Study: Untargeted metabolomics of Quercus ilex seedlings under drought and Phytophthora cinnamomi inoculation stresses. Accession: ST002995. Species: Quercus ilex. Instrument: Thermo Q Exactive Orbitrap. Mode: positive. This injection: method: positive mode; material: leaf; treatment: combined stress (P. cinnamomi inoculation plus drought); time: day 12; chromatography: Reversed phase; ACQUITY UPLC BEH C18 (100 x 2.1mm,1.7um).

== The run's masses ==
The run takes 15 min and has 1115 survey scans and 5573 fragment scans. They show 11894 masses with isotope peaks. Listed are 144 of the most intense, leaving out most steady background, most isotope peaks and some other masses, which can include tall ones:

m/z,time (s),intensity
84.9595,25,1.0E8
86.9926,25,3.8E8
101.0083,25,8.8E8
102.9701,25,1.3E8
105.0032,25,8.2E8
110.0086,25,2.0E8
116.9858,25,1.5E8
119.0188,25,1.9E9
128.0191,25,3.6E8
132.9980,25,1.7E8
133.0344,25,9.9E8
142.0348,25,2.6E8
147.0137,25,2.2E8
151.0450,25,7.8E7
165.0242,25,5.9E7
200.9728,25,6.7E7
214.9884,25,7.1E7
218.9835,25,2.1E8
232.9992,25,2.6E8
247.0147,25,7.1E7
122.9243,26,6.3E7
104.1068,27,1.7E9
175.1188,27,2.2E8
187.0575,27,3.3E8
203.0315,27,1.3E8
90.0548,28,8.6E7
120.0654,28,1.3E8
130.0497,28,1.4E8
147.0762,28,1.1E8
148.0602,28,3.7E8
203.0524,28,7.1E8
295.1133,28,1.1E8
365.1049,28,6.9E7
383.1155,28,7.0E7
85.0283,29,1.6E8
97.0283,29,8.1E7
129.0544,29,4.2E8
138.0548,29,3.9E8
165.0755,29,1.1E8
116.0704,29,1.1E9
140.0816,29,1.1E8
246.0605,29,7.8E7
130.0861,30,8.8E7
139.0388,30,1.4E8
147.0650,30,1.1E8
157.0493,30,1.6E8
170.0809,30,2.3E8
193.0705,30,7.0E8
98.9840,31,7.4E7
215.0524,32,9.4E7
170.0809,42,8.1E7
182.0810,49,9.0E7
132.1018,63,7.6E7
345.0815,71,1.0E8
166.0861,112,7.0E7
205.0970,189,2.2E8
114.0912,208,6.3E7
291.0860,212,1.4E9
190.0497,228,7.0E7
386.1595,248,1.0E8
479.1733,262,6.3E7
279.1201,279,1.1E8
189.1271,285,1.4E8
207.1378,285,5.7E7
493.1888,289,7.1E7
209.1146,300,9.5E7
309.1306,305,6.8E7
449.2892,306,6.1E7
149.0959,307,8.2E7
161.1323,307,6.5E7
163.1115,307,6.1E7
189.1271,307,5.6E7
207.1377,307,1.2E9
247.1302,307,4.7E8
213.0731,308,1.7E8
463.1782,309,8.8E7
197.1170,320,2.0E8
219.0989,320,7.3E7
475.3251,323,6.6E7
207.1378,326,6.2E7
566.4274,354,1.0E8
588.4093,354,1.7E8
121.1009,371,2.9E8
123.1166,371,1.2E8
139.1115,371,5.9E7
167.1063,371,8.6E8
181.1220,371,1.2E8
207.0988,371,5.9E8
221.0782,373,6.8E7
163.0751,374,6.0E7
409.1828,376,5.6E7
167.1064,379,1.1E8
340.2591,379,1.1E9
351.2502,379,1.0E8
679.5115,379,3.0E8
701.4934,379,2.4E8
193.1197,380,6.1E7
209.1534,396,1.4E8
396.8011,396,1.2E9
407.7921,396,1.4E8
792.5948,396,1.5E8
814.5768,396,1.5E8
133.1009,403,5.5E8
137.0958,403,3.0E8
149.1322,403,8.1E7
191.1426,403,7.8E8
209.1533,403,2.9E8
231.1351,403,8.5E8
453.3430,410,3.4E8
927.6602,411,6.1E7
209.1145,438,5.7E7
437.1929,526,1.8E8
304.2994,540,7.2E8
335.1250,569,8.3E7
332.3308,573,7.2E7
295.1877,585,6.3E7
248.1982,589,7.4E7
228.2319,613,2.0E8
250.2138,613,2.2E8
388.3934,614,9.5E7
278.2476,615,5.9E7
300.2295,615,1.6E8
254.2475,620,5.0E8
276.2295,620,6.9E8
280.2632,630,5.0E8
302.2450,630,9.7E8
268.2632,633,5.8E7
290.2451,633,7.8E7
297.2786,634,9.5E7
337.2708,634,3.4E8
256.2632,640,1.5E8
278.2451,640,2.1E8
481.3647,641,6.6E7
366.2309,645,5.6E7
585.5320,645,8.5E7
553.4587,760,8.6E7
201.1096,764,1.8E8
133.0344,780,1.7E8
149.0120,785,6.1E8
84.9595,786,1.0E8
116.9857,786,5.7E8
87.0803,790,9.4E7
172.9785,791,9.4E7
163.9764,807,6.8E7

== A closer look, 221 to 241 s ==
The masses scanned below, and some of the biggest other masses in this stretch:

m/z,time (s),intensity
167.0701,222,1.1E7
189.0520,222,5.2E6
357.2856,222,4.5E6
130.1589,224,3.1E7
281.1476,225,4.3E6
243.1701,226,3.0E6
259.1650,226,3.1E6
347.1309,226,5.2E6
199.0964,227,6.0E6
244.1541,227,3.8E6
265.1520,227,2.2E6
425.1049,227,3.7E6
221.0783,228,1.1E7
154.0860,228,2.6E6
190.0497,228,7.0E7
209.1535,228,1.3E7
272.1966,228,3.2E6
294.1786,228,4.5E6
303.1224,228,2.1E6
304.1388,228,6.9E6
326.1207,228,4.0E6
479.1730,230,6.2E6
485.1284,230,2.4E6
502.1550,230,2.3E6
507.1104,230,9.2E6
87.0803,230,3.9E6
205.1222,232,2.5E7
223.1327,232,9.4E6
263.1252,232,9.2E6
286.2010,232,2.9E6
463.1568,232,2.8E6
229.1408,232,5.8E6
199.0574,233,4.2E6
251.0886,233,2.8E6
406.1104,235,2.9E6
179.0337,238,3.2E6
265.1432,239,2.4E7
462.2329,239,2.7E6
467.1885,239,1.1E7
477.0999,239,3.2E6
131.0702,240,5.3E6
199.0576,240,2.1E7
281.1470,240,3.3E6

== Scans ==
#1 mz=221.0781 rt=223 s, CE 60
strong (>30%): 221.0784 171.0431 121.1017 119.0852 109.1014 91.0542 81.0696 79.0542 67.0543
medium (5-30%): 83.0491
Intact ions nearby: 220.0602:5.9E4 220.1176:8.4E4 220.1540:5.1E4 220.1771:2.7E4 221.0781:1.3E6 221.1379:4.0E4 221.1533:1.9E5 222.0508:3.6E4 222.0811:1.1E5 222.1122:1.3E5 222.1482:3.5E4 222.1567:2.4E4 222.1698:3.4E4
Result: C10H14NaO4+; most likely C10H14O4 as [M+Na]+. No structure assigned. This scan alone may not settle the call. (p = 0.89).
Peak assignments:
  67.0543 C5H7+
  79.0542 C6H7+
  81.0696 C6H9+
  83.0491 C5H7O+
  91.0542 C7H7+
  109.1014 C8H13+
  119.0852 C9H11+
  221.0784 C10H14NaO4+ (precursor)

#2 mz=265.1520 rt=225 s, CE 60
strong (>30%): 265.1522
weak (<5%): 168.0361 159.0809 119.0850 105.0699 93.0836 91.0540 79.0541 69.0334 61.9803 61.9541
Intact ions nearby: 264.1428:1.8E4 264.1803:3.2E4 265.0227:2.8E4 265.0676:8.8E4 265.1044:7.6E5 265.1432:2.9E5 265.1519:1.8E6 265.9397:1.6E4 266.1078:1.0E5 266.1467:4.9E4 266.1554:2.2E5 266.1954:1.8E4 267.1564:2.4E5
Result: C12H22N2NaO3+; most likely C12H22N2O3 as [M+Na]+. No structure assigned. This ion alone may not settle the call. (p = 0.81).
Peak assignments:
  69.0334 C4H5O+
  79.0541 C6H7+
  91.0540 C7H7+
  105.0699 C8H9+
  119.0850 C9H11+
  159.0809 C11H11O+
  265.1522 C12H22N2NaO3+ (precursor)

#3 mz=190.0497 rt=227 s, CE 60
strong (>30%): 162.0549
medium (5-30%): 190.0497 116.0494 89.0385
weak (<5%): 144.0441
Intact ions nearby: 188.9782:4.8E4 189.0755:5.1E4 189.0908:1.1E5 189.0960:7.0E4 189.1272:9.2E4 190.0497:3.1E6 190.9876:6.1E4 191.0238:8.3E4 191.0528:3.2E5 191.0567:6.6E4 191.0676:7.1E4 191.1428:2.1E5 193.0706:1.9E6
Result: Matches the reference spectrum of Kynurenic acid. Formula C10H7NO3, ion [M+H]+, structure O=C(O)c1cc(=O)c2ccccc2[nH]1.
Peak assignments:
  89.0385 C7H5+
  116.0494 C8H6N+ (loss of C2H2O3)
  144.0441 C9H6NO+ (loss of CH2O2)
  162.0549 C9H8NO2+ (loss of CO)
  190.0497 C10H8NO3+ (precursor)

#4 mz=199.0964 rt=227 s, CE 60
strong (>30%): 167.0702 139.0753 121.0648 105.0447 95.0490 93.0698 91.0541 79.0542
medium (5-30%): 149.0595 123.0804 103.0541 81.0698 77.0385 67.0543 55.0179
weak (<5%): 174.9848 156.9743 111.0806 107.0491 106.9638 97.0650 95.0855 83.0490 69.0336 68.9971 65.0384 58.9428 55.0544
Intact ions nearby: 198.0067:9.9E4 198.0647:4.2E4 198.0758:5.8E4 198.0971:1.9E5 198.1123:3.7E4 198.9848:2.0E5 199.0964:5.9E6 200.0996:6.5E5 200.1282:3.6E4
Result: Elutes with scan 1, and the two masses fit one molecule, C10H14O4, as [M+Na]+ there and [M+H]+ here. So this ion is probably C10H15O4+.
Peak assignments:
  55.0179 C3H3O+
  67.0543 C5H7+
  77.0385 C6H5+
  79.0542 C6H7+
  81.0698 C6H9+
  91.0541 C7H7+
  93.0698 C7H9+
  95.0490 C6H7O+
  97.0650 C6H9O+
  103.0541 C8H7+
  111.0806 C7H11O+ (loss of C3H4O3)
  121.0648 C8H9O+ (loss of C2H6O3)
  123.0804 C8H11O+ (loss of C2H4O3)
  139.0753 C8H11O2+ (loss of C2H4O2)
  149.0595 C9H9O2+
  167.0702 C9H11O3+ (loss of CH4O)

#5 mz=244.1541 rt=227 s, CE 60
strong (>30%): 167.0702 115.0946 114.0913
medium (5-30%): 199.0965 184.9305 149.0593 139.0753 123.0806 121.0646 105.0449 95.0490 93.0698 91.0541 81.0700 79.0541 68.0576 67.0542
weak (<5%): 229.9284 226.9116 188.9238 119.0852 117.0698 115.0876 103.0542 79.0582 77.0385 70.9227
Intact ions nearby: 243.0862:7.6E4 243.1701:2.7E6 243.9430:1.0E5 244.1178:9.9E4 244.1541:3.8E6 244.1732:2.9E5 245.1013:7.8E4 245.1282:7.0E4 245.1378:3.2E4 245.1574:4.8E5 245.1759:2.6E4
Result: Composition C12H22NO4+; not identified further. (p = 1.00).
Peak assignments:
  67.0542 C5H7+
  79.0541 C6H7+
  81.0700 C6H9+
  91.0541 C7H7+
  93.0698 C7H9+
  95.0490 C6H7O+
  119.0852 C9H11+
  121.0646 C8H9O+
  123.0806 C8H11O+
  139.0753 C8H11O2+
  149.0593 C9H9O2+
  167.0702 C9H11O3+
  199.0965 C10H15O4+ (loss of C2H7N)

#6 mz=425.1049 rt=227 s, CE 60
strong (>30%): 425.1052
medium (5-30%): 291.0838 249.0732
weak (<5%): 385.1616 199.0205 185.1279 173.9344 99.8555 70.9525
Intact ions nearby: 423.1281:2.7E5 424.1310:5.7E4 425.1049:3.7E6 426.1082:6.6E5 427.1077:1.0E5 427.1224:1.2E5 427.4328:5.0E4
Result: C17H22NaO11+; most likely C17H22O11 as [M+Na]+. No structure assigned. (p = 0.95).
Peak assignments:
  199.0205 C6H8NaO6+
  249.0732 C11H14NaO5+
  291.0838 C13H16NaO6+
  425.1052 C17H22NaO11+ (precursor)

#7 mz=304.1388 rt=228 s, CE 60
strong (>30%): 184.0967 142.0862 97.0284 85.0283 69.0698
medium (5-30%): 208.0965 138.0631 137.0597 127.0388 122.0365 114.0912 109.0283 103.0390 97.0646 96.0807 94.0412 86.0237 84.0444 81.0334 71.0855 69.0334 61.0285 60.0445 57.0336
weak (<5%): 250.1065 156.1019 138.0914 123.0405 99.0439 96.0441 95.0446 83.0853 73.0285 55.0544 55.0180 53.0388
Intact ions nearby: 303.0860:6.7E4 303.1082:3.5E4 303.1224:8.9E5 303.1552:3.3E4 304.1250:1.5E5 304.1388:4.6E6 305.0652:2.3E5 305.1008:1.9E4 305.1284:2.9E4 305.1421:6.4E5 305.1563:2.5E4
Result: Composition C13H22NO7+; not identified further. (p = 0.98).
Peak assignments:
  57.0336 C3H5O+
  60.0445 C2H6NO+
  61.0285 C2H5O2+
  69.0334 C4H5O+
  69.0698 C5H9+
  71.0855 C5H11+
  81.0334 C5H5O+
  84.0444 C4H6NO+
  85.0283 C4H5O2+
  86.0237 C3H4NO2+
  96.0807 C6H10N+
  97.0284 C5H5O2+
  97.0646 C6H9O+
  103.0390 C4H7O3+
  109.0283 C6H5O2+
  114.0912 C6H12NO+
  127.0388 C6H7O3+
  137.0597 C8H9O2+
  138.0914 C8H12NO+
  142.0862 C7H12NO2+
  156.1019 C8H14NO2+
  184.0967 C9H14NO3+
  208.0965 C11H14NO3+
  250.1065 C13H16NO4+ (loss of 3 H2O)

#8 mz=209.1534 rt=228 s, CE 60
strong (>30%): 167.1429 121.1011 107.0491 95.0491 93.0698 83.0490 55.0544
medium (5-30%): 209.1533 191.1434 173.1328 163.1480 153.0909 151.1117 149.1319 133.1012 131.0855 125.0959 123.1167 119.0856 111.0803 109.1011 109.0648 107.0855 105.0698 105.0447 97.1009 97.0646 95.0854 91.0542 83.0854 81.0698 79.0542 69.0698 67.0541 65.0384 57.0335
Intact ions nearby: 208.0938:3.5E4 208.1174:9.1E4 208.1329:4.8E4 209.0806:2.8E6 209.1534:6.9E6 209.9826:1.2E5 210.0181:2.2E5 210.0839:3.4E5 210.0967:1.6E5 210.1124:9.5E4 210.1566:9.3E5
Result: Composition C13H21O2+; not identified further. (p = 1.00).
Peak assignments:
  55.0544 C4H7+
  57.0335 C3H5O+
  65.0384 C5H5+
  67.0541 C5H7+
  69.0698 C5H9+
  79.0542 C6H7+
  81.0698 C6H9+
  83.0490 C5H7O+
  83.0854 C6H11+
  91.0542 C7H7+
  93.0698 C7H9+
  95.0491 C6H7O+
  95.0854 C7H11+
  97.0646 C6H9O+
  97.1009 C7H13+
  105.0698 C8H9+
  107.0491 C7H7O+
  107.0855 C8H11+
  109.0648 C7H9O+
  109.1011 C8H13+
  111.0803 C7H11O+ (loss of C6H10O)
  119.0856 C9H11+ (loss of C4H10O2)
  121.1011 C9H13+ (loss of C4H8O2)
  123.1167 C9H15+ (loss of C4H6O2)
  125.0959 C8H13O+ (loss of C5H8O)
  131.0855 C10H11+
  133.1012 C10H13+ (loss of C3H8O2)
  149.1319 C11H17+ (loss of C2H4O2)
  151.1117 C10H15O+ (loss of C3H6O)
  153.0909 C9H13O2+ (loss of C4H8)
  163.1480 C12H19+ (loss of CH2O2)
  167.1429 C11H19O+ (loss of C2H2O)
  173.1328 C13H17+ (loss of 2 H2O)
  191.1434 C13H19O+ (loss of H2O)
  209.1533 C13H21O2+ (precursor)

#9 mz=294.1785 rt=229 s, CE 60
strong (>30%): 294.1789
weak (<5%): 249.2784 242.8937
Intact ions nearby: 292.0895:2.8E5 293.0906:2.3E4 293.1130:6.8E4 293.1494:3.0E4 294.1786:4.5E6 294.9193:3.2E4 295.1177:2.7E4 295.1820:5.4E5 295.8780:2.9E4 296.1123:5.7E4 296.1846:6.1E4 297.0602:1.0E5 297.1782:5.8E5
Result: Composition C13H25N3NaO3+; not identified further. This ion alone may not settle the call.

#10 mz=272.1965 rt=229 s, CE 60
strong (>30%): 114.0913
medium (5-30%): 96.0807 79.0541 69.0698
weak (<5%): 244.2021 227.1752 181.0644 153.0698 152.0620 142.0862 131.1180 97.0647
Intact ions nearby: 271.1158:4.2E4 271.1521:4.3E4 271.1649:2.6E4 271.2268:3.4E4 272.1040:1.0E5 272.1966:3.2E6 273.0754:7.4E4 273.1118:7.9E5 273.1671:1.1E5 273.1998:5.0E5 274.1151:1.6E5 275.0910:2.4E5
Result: C13H26N3O3+; most likely C13H25N3O3 as [M+H]+. No structure assigned. (p = 0.75).
Ranked candidates for C13H25N3O3 [M+H]+:
  NC(=O)CCCCCNC(=O)CCCCCNC=O (in silico), p=0.12
  not listed, p=0.88
Peak assignments:
  69.0698 C5H9+
  79.0541 C6H7+
  96.0807 C6H10N+
  114.0913 C6H12NO+

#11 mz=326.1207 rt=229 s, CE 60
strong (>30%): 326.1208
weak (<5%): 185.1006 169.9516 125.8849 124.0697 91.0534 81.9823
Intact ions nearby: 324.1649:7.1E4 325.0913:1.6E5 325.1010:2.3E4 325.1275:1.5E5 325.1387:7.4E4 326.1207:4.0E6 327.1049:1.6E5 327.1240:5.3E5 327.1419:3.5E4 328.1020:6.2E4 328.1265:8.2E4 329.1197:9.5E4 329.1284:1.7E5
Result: Composition C13H21NNaO7+; not identified further. This ion alone may not settle the call.

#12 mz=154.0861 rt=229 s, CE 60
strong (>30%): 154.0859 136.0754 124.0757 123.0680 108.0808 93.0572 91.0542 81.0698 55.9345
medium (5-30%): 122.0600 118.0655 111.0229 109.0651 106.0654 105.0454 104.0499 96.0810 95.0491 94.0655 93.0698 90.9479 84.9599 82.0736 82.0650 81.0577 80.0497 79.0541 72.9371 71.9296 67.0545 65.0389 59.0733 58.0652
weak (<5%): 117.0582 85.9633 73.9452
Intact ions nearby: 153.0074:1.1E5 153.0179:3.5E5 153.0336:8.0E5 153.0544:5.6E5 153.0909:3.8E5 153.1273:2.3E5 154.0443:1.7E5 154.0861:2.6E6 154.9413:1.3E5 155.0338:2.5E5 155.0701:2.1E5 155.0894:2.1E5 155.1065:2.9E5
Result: C8H12NO2+; most likely C8H11NO2 as [M+H]+. No structure assigned. (p = 0.75).
Peak assignments:
  58.0652 C3H8N+ (loss of C5H4O2)
  65.0389 C5H5+ (loss of C3H7NO2)
  67.0545 C5H7+ (loss of C3H5NO2)
  79.0541 C6H7+ (loss of C2H5NO2)
  80.0497 C5H6N+ (loss of C3H6O2)
  81.0698 C6H9+ (loss of C2H3NO2)
  82.0650 C5H8N+ (loss of C3H4O2)
  91.0542 C7H7+ (loss of CH5NO2)
  93.0572 C6H7N+•
  93.0698 C7H9+ (loss of CH3NO2)
  94.0655 C6H8N+ (loss of C2H4O2)
  95.0491 C6H7O+ (loss of C2H5NO)
  96.0810 C6H10N+ (loss of C2H2O2)
  104.0499 C7H6N+
  106.0654 C7H8N+ (loss of CH4O2)
  108.0808 C7H10N+ (loss of CH2O2)
  109.0651 C7H9O+ (loss of CH3NO)
  118.0655 C8H8N+ (loss of 2 H2O)
  122.0600 C7H8NO+ (loss of CH4O)
  123.0680 C7H9NO+•
  124.0757 C7H10NO+ (loss of CH2O)
  136.0754 C8H10NO+ (loss of H2O)
  154.0859 C8H12NO2+ (precursor)

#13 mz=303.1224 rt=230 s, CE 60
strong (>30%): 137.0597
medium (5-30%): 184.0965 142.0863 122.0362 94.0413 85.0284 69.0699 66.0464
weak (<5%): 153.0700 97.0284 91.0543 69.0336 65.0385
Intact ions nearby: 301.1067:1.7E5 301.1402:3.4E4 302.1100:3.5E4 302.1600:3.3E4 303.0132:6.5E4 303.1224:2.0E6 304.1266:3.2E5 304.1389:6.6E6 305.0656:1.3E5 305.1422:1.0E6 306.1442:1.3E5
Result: C17H19O5+; most likely C17H18O5 as [M+H]+. No structure assigned. (p = 0.84).
Peak assignments:
  69.0699 C5H9+
  85.0284 C4H5O2+
  94.0413 C6H6O+•
  97.0284 C5H5O2+
  122.0362 C7H6O2+•
  137.0597 C8H9O2+

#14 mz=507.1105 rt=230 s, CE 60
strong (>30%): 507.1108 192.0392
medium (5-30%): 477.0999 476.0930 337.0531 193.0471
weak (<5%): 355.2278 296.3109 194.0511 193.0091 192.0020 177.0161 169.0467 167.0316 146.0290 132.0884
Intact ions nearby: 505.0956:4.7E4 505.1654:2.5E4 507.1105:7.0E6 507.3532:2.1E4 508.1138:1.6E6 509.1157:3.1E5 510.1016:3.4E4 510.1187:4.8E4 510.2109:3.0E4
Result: Tentatively COc1cc(O)cc(OC)c1OC1OC(COC(=O)c2cc(O)c(O)c(O)c2)C(O)C(O)C1O or a related isomer (C21H24O13, [M+Na]+). (p = 0.52).
Peak assignments:
  177.0161 C7H6NaO4+
  192.0392 C8H9NaO4+•
  193.0471 C8H10NaO4+
  337.0531 C13H14NaO9+
  476.0930 C20H21NaO12+•
  477.0999 C20H22NaO12+ (loss of CH2O)
  507.1108 C21H24NaO13+ (precursor)

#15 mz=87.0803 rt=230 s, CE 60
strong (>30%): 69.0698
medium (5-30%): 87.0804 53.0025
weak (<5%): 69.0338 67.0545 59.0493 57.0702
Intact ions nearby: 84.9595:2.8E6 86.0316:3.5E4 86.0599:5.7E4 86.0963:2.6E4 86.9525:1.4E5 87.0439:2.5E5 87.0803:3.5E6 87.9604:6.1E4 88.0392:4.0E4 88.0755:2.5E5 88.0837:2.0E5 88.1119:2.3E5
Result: C5H11O+; most likely C5H10O as [M+H]+. No structure assigned. (p = 0.99).
Ranked candidates for C5H10O [M+H]+:
  Cyclopentanol, OC1CCCC1, p=0.25
  2-Methyltetrahydrofuran, CC1CCCO1, p=0.05
  Isoprenol, C=C(C)CCO, p=0.04
  Tetrahydropyran, C1CCOCC1, p=0.03
  not listed, p=0.63
Peak assignments:
  57.0702 C4H9+ (loss of CH2O)
  69.0698 C5H9+ (loss of H2O)
  87.0804 C5H11O+ (precursor)

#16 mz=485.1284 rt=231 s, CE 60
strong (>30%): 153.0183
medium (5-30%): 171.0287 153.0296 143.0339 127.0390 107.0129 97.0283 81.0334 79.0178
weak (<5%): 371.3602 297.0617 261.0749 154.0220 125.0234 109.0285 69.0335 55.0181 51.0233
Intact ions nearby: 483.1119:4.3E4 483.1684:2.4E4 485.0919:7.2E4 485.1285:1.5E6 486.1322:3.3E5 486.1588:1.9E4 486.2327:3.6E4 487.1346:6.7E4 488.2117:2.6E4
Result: Comes out with scan 14, and together they fit one molecule, C21H24O13, as [M+Na]+ there and [M+H]+ here. Tentatively COc1cc(O)cc(OC)c1OC1OC(COC(=O)c2cc(O)c(O)c(O)c2)C(O)C(O)C1O or a related isomer (C21H24O13, [M+H]+). (p = 0.52).
Peak assignments:
  69.0335 C4H5O+
  79.0178 C5H3O+
  81.0334 C5H5O+
  97.0283 C5H5O2+
  109.0285 C6H5O2+
  125.0234 C6H5O3+
  127.0390 C6H7O3+
  143.0339 C6H7O4+
  153.0183 C7H5O4+
  171.0287 C7H7O5+

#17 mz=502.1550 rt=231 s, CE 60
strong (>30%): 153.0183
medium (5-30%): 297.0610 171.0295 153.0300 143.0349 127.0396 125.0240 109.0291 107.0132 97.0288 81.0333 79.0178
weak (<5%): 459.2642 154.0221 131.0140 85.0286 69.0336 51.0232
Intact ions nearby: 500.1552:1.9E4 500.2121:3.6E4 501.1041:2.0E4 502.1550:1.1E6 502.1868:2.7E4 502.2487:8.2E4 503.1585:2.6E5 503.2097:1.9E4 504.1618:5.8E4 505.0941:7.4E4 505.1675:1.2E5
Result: Elutes with scan 14, and together they fit one molecule, C21H24O13, as [M+Na]+ there and [M+NH4]+ here. Tentatively COc1cc(O)cc(OC)c1OC1OC(COC(=O)c2cc(O)c(O)c(O)c2)C(O)C(O)C1O or a related isomer (C21H24O13, [M+NH4]+). (p = 0.52).
Peak assignments:
  69.0336 C4H5O+
  79.0178 C5H3O+
  81.0333 C5H5O+
  85.0286 C4H5O2+
  97.0288 C5H5O2+
  109.0291 C6H5O2+
  125.0240 C6H5O3+
  127.0396 C6H7O3+
  153.0183 C7H5O4+
  171.0295 C7H7O5+
  297.0610 C13H13O8+

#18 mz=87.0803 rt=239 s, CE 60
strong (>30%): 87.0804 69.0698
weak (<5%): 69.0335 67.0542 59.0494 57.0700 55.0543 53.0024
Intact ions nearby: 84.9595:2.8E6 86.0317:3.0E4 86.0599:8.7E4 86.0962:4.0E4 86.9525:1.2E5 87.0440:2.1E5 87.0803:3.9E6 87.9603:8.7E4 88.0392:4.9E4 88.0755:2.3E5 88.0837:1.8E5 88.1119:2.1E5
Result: C5H11O+; most likely C5H10O as [M+H]+. No structure assigned. (p = 0.99).
Ranked candidates for C5H10O [M+H]+:
  Cyclopentanol, OC1CCCC1, p=0.25
  2-Methyltetrahydrofuran, CC1CCCO1, p=0.05
  Isoprenol, C=C(C)CCO, p=0.04
  Tetrahydropyran, C1CCOCC1, p=0.03
  not listed, p=0.63
Peak assignments:
  57.0700 C4H9+ (loss of CH2O)
  69.0698 C5H9+ (loss of H2O)
  87.0804 C5H11O+ (precursor)

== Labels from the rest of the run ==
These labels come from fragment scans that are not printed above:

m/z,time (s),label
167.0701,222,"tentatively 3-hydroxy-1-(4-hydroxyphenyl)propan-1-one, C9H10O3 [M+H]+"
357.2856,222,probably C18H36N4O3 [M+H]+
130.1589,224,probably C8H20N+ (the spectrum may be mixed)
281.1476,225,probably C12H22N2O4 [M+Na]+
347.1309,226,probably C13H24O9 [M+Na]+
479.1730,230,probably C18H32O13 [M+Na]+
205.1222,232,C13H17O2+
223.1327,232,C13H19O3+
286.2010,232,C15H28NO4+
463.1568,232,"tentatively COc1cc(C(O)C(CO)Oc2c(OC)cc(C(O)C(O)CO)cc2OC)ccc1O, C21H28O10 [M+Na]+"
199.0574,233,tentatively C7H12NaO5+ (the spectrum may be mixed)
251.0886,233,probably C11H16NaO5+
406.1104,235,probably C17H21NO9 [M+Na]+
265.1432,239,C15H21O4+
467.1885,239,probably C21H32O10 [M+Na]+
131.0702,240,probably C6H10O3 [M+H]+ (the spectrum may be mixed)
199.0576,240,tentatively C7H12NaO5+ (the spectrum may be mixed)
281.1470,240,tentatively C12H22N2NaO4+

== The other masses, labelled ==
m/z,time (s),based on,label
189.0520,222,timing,probably [M+Na]+ of the molecule that gives 167.0701 (tentatively 3-hydroxy-1-(4-hydroxyphenyl)propan-1-one)
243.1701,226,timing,probably [M+H]+ of the molecule that gives 265.1520 (C12H22N2O3)
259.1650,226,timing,probably [M+H]+ of the molecule that gives 281.1476 (C12H22N2O4)
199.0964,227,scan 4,probably C10H14O4 [M+H]+
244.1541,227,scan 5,C12H22NO4+
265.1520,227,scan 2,probably C12H22N2O3 [M+Na]+
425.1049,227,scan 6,probably C17H22O11 [M+Na]+
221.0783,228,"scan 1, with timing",probably [M+Na]+ of the molecule that gives 199.0964 (C10H14O4)
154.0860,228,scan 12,probably C8H11NO2 [M+H]+
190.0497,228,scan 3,"putatively Kynurenic acid, C10H7NO3 [M+H]+"
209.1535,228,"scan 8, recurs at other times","C13H21O2+ (perhaps background, or a peak's tail)"
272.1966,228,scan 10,probably C13H25N3O3 [M+H]+
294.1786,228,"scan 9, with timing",probably [M+Na]+ of the molecule that gives 272.1966 (C13H25N3O3)
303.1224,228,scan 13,probably C17H18O5 [M+H]+
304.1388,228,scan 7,C13H22NO7+
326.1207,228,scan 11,probably C13H21NNaO7+
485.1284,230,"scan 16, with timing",probably [M+H]+ of the molecule that gives 507.1104 (C21H24O13)
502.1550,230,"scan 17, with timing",probably [M+NH4]+ of the molecule that gives 507.1104 (C21H24O13)
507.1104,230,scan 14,"tentatively COc1cc(O)cc(OC)c1OC1OC(COC(=O)c2cc(O)c(O)c(O)c2)C(O)C(O)C1O or an isomer, C21H24O13 [M+Na]+"
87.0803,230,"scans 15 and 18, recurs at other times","probably C5H10O [M+H]+ (perhaps background, or a peak's tail)"
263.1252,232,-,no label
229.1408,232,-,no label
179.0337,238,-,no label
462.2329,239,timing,probably [M+NH4]+ of the molecule that gives 467.1885 (C21H32O10)
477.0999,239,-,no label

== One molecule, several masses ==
- At 222 s, 2 masses probably come from one molecule, tentatively 3-hydroxy-1-(4-hydroxyphenyl)propan-1-one (C9H10O3): 167.0701 [M+H]+ and 189.0520 [M+Na]+.
- At 225 s, 2 masses probably come from one molecule, C12H22N2O4: 281.1476 [M+Na]+ and 259.1650 [M+H]+.
- At 227 s, 2 masses probably come from one molecule, C10H14O4: 199.0964 [M+H]+ and 221.0783 [M+Na]+.
- At 227 s, 2 masses probably come from one molecule, C12H22N2O3: 265.1520 [M+Na]+ and 243.1701 [M+H]+.
- At 228 s, 2 masses probably come from one molecule, C13H25N3O3: 272.1966 [M+H]+ and 294.1786 [M+Na]+.
- At 230 s, 3 masses probably come from one molecule, tentatively COc1cc(O)cc(OC)c1OC1OC(COC(=O)c2cc(O)c(O)c(O)c2)C(O)C(O)C1O or an isomer (C21H24O13): 507.1104 [M+Na]+, 485.1284 [M+H]+ and 502.1550 [M+NH4]+.
- At 239 s, 2 masses probably come from one molecule, C21H32O10: 467.1885 [M+Na]+ and 462.2329 [M+NH4]+.